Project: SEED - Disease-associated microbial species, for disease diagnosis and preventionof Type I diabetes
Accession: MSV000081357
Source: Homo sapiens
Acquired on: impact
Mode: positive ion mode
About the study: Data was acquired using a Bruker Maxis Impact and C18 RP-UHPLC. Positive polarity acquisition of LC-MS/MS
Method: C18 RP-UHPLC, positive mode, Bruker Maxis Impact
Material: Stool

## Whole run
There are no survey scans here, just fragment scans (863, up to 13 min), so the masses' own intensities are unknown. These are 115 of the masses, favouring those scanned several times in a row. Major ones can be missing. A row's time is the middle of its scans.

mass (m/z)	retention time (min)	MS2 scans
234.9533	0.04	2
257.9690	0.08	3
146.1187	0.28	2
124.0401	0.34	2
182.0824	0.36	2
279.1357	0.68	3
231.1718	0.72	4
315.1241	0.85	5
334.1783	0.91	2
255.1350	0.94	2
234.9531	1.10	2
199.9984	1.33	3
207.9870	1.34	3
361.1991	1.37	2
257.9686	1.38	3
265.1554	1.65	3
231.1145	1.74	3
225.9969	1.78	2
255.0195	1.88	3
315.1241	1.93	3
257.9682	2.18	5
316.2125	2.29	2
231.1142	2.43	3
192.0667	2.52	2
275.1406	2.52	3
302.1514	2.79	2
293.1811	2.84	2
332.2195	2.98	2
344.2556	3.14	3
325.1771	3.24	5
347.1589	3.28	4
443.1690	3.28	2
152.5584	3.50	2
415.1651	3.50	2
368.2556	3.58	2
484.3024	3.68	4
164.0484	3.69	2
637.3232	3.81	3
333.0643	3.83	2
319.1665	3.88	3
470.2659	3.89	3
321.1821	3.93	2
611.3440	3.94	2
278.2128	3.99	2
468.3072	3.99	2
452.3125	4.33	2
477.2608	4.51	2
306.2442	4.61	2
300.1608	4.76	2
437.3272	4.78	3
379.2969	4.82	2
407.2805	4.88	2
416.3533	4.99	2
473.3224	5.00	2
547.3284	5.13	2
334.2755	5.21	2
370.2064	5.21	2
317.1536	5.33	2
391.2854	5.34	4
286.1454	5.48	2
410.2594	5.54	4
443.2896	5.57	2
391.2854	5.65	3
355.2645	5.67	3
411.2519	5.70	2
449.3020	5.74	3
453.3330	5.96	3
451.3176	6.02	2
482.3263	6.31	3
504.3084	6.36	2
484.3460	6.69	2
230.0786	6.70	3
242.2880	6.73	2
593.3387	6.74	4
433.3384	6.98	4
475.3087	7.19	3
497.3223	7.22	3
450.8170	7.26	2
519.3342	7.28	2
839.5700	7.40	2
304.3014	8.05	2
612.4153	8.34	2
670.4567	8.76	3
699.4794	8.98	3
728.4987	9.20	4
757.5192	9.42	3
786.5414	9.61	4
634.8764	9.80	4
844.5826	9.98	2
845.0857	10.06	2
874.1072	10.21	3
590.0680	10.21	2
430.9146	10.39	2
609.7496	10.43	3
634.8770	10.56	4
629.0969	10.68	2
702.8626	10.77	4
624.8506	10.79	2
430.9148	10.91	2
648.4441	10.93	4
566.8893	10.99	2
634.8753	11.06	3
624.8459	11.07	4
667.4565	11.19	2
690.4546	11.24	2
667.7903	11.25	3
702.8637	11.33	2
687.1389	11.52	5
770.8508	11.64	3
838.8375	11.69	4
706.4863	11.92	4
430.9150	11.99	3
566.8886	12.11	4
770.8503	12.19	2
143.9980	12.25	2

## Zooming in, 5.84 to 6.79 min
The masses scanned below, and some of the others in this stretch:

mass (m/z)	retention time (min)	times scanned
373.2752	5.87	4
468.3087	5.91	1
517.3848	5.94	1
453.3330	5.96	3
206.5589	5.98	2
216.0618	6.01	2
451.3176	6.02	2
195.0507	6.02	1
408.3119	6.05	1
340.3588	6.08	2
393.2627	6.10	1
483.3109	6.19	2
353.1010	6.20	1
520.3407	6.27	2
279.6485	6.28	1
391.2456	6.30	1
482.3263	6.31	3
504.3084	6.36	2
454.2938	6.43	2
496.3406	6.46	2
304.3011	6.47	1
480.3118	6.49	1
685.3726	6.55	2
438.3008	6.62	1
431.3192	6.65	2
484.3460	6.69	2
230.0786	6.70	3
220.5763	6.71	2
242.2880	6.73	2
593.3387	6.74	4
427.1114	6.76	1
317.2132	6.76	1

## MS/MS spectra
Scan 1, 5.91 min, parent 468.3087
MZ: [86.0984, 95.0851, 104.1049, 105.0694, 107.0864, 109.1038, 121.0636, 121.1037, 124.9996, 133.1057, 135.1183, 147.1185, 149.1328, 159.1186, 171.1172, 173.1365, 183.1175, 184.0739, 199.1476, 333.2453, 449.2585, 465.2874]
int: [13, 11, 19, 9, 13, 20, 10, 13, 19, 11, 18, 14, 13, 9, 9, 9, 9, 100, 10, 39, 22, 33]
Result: Best ion formula, uncertain: C22H47NO7P+. Class: Glycerophospholipids.
Assigned peaks:
- 333.2453 = C21H33O3+
- 184.0739 = C5H15NO4P+
- 183.1175 = C14H15+
- 171.1172 = C13H15+
- 159.1186 = C12H15+
- 149.1328 = C11H17+
- 147.1185 = C11H15+
- 135.1183 = C10H15+
- 124.9996 = C2H6O4P+
- 107.0864 = C8H11+
- 105.0694 = C8H9+
- 95.0851 = C7H11+

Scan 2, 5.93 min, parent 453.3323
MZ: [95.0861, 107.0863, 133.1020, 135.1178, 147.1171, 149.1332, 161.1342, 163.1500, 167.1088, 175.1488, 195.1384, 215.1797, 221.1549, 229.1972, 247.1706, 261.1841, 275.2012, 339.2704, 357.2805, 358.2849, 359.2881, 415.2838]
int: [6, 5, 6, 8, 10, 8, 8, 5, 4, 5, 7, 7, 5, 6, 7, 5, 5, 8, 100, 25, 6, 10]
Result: By mass alone: 163.1500 C12H19+, 161.1342 C12H17+, 149.1332 C11H17+, 135.1178 C10H15+, 133.1020 C10H13+, 95.0861 C7H11+. Ranked ion formulas (unconfirmed): C25H45N2O5+, score 0.22.

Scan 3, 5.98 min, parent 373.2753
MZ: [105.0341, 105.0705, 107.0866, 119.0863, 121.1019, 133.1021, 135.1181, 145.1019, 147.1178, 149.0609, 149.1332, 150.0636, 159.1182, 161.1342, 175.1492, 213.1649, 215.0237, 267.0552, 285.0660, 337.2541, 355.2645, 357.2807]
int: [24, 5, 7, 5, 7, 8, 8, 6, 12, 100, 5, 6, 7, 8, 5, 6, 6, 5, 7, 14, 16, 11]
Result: Composition C24H37O3+; not identified further.
Assigned peaks:
- 355.2645 = C24H35O2+ (H2O lost)
- 337.2541 = C24H33O+ (2 H2O lost)
- 213.1649 = C16H21+
- 175.1492 = C13H19+
- 161.1342 = C12H17+
- 159.1182 = C12H15+
- 149.1332 = C11H17+
- 149.0609 = C9H9O2+
- 147.1178 = C11H15+
- 145.1019 = C11H13+
- 135.1181 = C10H15+
- 133.1021 = C10H13+
- 121.1019 = C9H13+
- 119.0863 = C9H11+
- 107.0866 = C8H11+
- 105.0705 = C8H9+
- 105.0341 = C7H5O+

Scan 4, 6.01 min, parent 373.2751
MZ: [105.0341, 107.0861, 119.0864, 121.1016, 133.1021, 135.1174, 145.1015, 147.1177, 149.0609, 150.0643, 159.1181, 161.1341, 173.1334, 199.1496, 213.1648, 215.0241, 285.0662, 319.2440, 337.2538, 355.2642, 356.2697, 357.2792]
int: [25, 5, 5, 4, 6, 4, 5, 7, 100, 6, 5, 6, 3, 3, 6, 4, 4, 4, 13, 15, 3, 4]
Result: Composition C24H37O3+; not identified further.
Assigned peaks:
- 355.2642 = C24H35O2+ (H2O lost)
- 337.2538 = C24H33O+ (2 H2O lost)
- 319.2440 = C24H31+ (3 H2O lost)
- 213.1648 = C16H21+
- 161.1341 = C12H17+
- 159.1181 = C12H15+
- 149.0609 = C9H9O2+
- 147.1177 = C11H15+
- 145.1015 = C11H13+
- 135.1174 = C10H15+
- 133.1021 = C10H13+
- 119.0864 = C9H11+
- 107.0861 = C8H11+
- 105.0341 = C7H5O+

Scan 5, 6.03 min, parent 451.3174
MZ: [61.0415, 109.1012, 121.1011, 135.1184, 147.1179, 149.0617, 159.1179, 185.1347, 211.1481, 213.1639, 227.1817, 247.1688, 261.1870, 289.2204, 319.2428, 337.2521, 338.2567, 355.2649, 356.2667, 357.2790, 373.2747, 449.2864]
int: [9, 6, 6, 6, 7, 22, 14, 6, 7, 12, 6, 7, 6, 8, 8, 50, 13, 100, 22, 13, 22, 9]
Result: Best ion formula, uncertain: C25H43N2O5+.
Assigned peaks:
- 355.2649 = C24H35O2+
- 337.2521 = C19H33N2O3+
- 289.2204 = C19H29O2+
- 261.1870 = C17H25O2+
- 247.1688 = C11H23N2O4+
- 227.1817 = C17H23+
- 213.1639 = C16H21+
- 211.1481 = C16H19+
- 185.1347 = C14H17+
- 159.1179 = C12H15+
- 149.0617 = C9H9O2+
- 147.1179 = C11H15+
- 135.1184 = C10H15+
- 121.1011 = C9H13+
- 109.1012 = C8H13+

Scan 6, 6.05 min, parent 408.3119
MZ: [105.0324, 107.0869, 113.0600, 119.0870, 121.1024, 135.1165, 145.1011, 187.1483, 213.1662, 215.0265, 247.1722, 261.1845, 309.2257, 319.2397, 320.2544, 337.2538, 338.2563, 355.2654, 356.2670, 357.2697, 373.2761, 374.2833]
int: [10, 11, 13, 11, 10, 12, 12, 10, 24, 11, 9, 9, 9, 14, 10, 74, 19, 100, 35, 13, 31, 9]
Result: [M+NH4]+ of C24H38O4; a weak lead is 7alpha-hydroxy-3-oxo-5beta-cholan-24-oate, CC(CCC(=O)O)C1CCC2C3C(O)CC4CC(=O)CCC4(C)C3CCC12C or something close to it. Class: Steroids and steroid derivatives.
Assigned peaks:
- 373.2761 = C24H37O3+ (H2O + NH3 lost)
- 355.2654 = C24H35O2+ (2 H2O + NH3 lost)
- 337.2538 = C24H33O+
- 309.2257 = C22H29O+
- 247.1722 = C16H23O2+
- 213.1662 = C16H21+
- 187.1483 = C14H19+
- 145.1011 = C11H13+
- 121.1024 = C9H13+
- 119.0870 = C9H11+
- 113.0600 = C6H9O2+
- 107.0869 = C8H11+
Ranked candidates for C24H38O4 [M+NH4]+:
- 7alpha-hydroxy-3-oxo-5beta-cholan-24-oate, CC(CCC(=O)O)C1CCC2C3C(O)CC4CC(=O)CCC4(C)C3CCC12C (39%)
- 12alpha-hydroxy-3-oxo-5beta-cholan-24-oate, CC(CCC(=O)O)C1CCC2C3CCC4CC(=O)CCC4(C)C3CC(O)C12C (24%)
- 3beta-Hydroxy-11-oxo-5beta-cholan-24-oic Acid, CC(CCC(=O)O)C1CCC2C3CCC4CC(O)CCC4(C)C3C(=O)CC12C (6%)
- CC(CCC(=O)O)C1CCC2C3CC(=O)C4CC(O)CCC4(C)C3CCC12C (5%)
- not listed (26%)

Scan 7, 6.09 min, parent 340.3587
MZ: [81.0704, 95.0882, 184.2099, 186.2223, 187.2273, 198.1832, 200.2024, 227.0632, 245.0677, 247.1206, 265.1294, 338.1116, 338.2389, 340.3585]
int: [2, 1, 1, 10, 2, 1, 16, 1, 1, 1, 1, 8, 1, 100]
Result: Best ion formula, uncertain: C22H46NO+. The call may need more than this one scan.
Assigned peaks:
- 340.3585 = C22H46NO+ precursor
- 200.2024 = C12H26NO+
- 186.2223 = C12H28N+
- 81.0704 = C6H9+
Ranked candidates for C22H46NO [M]+:
- CCCCCCCCCC[N+](C)(C)CCCCCCCCC(C)=O (in silico) (13%)
- not listed (87%)

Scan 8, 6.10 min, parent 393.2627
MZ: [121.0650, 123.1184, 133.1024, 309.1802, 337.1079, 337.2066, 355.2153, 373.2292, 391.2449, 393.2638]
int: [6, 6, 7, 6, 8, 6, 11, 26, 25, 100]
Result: By mass alone: 133.1024 C10H13+, 123.1184 C9H15+.

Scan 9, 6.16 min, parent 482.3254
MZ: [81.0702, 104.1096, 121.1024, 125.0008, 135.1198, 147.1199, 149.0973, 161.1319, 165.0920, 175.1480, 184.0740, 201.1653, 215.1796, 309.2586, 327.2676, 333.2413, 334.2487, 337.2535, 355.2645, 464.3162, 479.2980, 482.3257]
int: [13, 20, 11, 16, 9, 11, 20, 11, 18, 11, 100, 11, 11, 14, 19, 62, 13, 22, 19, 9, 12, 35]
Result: By mass alone: 121.1024 C9H13+, 81.0702 C6H9+.

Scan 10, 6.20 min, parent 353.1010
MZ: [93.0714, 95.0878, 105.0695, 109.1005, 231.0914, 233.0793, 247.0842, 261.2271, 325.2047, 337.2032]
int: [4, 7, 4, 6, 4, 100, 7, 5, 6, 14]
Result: Best ion formula, uncertain: C18H18NaO6+.
Assigned peaks:
- 233.0793 = C11H14NaO4+
- 93.0714 = C7H9+

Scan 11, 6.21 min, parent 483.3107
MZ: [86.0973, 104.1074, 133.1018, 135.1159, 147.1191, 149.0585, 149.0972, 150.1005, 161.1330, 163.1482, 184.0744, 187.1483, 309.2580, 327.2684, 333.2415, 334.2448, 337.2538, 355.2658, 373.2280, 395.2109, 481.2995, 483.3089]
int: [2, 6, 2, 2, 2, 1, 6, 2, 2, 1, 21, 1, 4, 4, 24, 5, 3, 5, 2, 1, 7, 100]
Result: Losses from the precursor: C6H10O4 to 337.2538. By mass alone: 147.1191 C11H15+, 133.1018 C10H13+, 104.1074 C5H14NO+, 86.0973 C5H12N+. Possible markers: 104.1074 (choline).

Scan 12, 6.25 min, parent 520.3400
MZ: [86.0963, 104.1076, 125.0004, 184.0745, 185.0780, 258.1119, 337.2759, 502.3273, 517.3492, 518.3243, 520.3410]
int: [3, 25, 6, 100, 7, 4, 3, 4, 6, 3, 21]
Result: Fragments are those of a lysophosphatidylcholine. Mass fits LPC 18:2, C26H50NO7P, as [M+H]+. The chain is known only by its carbons and double bonds.
Assigned peaks:
- 520.3410 = C26H51NO7P+ precursor
- 184.0745 = C5H15NO4P+
- 125.0004 = C2H6O4P+
- 104.1076 = C5H14NO+

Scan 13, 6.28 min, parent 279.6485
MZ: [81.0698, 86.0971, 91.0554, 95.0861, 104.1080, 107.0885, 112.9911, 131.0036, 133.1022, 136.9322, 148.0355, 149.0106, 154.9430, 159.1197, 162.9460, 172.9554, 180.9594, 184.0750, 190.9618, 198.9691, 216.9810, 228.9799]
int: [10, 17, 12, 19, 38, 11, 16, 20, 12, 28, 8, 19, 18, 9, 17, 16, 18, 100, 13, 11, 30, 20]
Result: No confident match or formula.

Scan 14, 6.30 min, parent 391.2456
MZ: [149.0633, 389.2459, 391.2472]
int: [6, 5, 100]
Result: Composition C21H36NaO5+; not identified further. Another ion of the same compound would help confirm this.

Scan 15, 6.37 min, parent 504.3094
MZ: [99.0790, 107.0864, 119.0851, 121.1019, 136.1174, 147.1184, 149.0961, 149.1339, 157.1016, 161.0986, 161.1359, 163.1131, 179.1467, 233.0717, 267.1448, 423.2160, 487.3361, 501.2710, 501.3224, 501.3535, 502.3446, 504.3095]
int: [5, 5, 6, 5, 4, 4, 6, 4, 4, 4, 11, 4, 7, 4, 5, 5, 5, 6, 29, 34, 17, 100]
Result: Best ion formula, uncertain: C30H43NNaO4+. Another ion of the same compound would help confirm this.

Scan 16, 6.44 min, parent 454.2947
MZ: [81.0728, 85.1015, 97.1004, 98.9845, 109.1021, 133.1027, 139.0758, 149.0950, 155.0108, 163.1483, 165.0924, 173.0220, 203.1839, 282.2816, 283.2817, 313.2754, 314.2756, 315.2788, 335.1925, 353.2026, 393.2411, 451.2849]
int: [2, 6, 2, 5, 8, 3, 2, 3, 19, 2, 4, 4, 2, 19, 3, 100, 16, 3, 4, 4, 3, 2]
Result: LPE 16:0, C21H44NO7P, [M+H]+; lysophosphatidylethanolamine by its class-specific fragments. Branching and the place of the chain on the backbone are not determined.
Assigned peaks:
- 313.2754 = C19H37O3+
- 282.2816 = C18H36NO+
- 155.0108 = C3H8O5P+
- 109.1021 = C8H13+
- 98.9845 = H4O4P+
- 85.1015 = C6H13+

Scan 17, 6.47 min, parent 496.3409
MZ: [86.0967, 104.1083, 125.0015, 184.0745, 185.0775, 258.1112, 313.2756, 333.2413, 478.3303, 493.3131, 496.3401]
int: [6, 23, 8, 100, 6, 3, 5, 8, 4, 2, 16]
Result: LPC 16:0, C24H50NO7P, [M+H]+; lysophosphatidylcholine by its class-specific fragments.
Assigned peaks:
- 496.3401 = C24H51NO7P+ precursor
- 313.2756 = C19H37O3+
- 184.0745 = C5H15NO4P+
- 125.0015 = C2H6O4P+
- 104.1083 = C5H14NO+
- 86.0967 = C5H12N+

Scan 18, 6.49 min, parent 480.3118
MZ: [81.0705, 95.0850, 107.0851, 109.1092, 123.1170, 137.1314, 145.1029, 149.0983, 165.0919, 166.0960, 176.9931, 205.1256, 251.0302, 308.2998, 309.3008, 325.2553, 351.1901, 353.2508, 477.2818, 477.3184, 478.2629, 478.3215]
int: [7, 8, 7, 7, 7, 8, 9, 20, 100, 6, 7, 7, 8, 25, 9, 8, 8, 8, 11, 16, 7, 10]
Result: Composition C23H47NO7P+; not identified further. Class: Glycerophospholipids. A better scan would help confirm this.
Assigned peaks:
- 165.0919 = C10H13O2+
- 149.0983 = C10H13O+
- 145.1029 = C11H13+
- 123.1170 = C9H15+
- 107.0851 = C8H11+
- 95.0850 = C7H11+
- 81.0705 = C6H9+

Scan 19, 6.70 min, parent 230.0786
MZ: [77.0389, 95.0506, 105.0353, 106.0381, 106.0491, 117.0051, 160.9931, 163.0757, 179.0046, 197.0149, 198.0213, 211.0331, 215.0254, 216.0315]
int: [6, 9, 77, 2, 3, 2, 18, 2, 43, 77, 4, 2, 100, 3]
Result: By mass alone: 95.0506 C6H7O+, 77.0389 C6H5+.

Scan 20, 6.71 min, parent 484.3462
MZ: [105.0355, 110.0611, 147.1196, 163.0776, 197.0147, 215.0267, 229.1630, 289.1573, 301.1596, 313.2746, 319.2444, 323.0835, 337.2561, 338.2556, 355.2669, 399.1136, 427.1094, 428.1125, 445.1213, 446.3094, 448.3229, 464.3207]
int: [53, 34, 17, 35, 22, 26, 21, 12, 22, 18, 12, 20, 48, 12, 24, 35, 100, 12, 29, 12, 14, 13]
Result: Composition C30H46NO4+; not identified further. A better scan would help confirm this. Much of the strong signal is not assigned to this ion.

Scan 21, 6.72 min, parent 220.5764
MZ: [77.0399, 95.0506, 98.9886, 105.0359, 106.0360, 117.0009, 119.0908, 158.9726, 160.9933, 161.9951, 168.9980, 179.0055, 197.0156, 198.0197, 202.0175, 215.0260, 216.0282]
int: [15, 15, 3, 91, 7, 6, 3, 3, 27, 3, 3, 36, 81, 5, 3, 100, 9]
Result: No confident match or formula.

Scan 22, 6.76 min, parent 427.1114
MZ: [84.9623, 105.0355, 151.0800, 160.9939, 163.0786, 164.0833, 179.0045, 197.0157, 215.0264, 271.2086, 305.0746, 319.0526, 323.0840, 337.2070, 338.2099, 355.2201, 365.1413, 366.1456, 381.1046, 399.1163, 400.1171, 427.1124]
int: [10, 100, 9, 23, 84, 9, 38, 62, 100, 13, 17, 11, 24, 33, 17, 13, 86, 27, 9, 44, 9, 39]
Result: Losses from the precursor: CO to 399.1163. Ranked ion formulas (unconfirmed): C25H19N2O3S+, score 0.13.

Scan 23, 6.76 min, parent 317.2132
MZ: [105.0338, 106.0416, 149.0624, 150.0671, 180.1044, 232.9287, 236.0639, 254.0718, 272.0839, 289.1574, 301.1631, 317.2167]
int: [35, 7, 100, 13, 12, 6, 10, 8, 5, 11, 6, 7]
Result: Best ion formula, uncertain: C20H29O3+. The call may need more than this one scan. Much of the strong signal is not assigned to this ion.

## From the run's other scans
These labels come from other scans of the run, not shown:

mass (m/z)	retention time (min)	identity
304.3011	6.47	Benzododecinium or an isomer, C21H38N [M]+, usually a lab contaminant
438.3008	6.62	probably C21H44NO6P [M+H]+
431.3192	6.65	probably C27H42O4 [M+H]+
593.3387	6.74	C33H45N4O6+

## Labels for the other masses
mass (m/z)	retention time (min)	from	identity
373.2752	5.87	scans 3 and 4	C24H37O3+
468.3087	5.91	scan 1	tentatively C22H47NO7P+
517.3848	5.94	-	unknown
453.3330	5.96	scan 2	unknown
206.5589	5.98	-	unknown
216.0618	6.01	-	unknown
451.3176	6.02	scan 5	tentatively C25H43N2O5+
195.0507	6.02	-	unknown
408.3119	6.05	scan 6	tentatively 7alpha-hydroxy-3-oxo-5beta-cholan-24-oate or an isomer, C24H38O4 [M+NH4]+
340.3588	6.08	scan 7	tentatively C22H46NO+
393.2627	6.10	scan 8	unknown
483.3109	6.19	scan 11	unknown
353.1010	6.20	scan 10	tentatively C18H18NaO6+
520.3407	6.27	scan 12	LPC 18:2, C26H50NO7P [M+H]+
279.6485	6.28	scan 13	unknown
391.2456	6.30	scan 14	probably C21H36NaO5+
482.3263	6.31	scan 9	unknown
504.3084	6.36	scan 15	tentatively C30H43NNaO4+
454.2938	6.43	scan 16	LPE 16:0, C21H44NO7P [M+H]+
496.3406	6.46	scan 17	LPC 16:0, C24H50NO7P [M+H]+
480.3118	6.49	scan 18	probably C23H47NO7P+
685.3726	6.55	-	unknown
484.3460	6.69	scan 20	probably C30H46NO4+ (the spectrum may be mixed)
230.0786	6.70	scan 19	unknown
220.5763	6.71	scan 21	unknown
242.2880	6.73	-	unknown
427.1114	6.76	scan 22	unknown
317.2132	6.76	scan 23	tentatively C20H29O3+ (the spectrum may be mixed)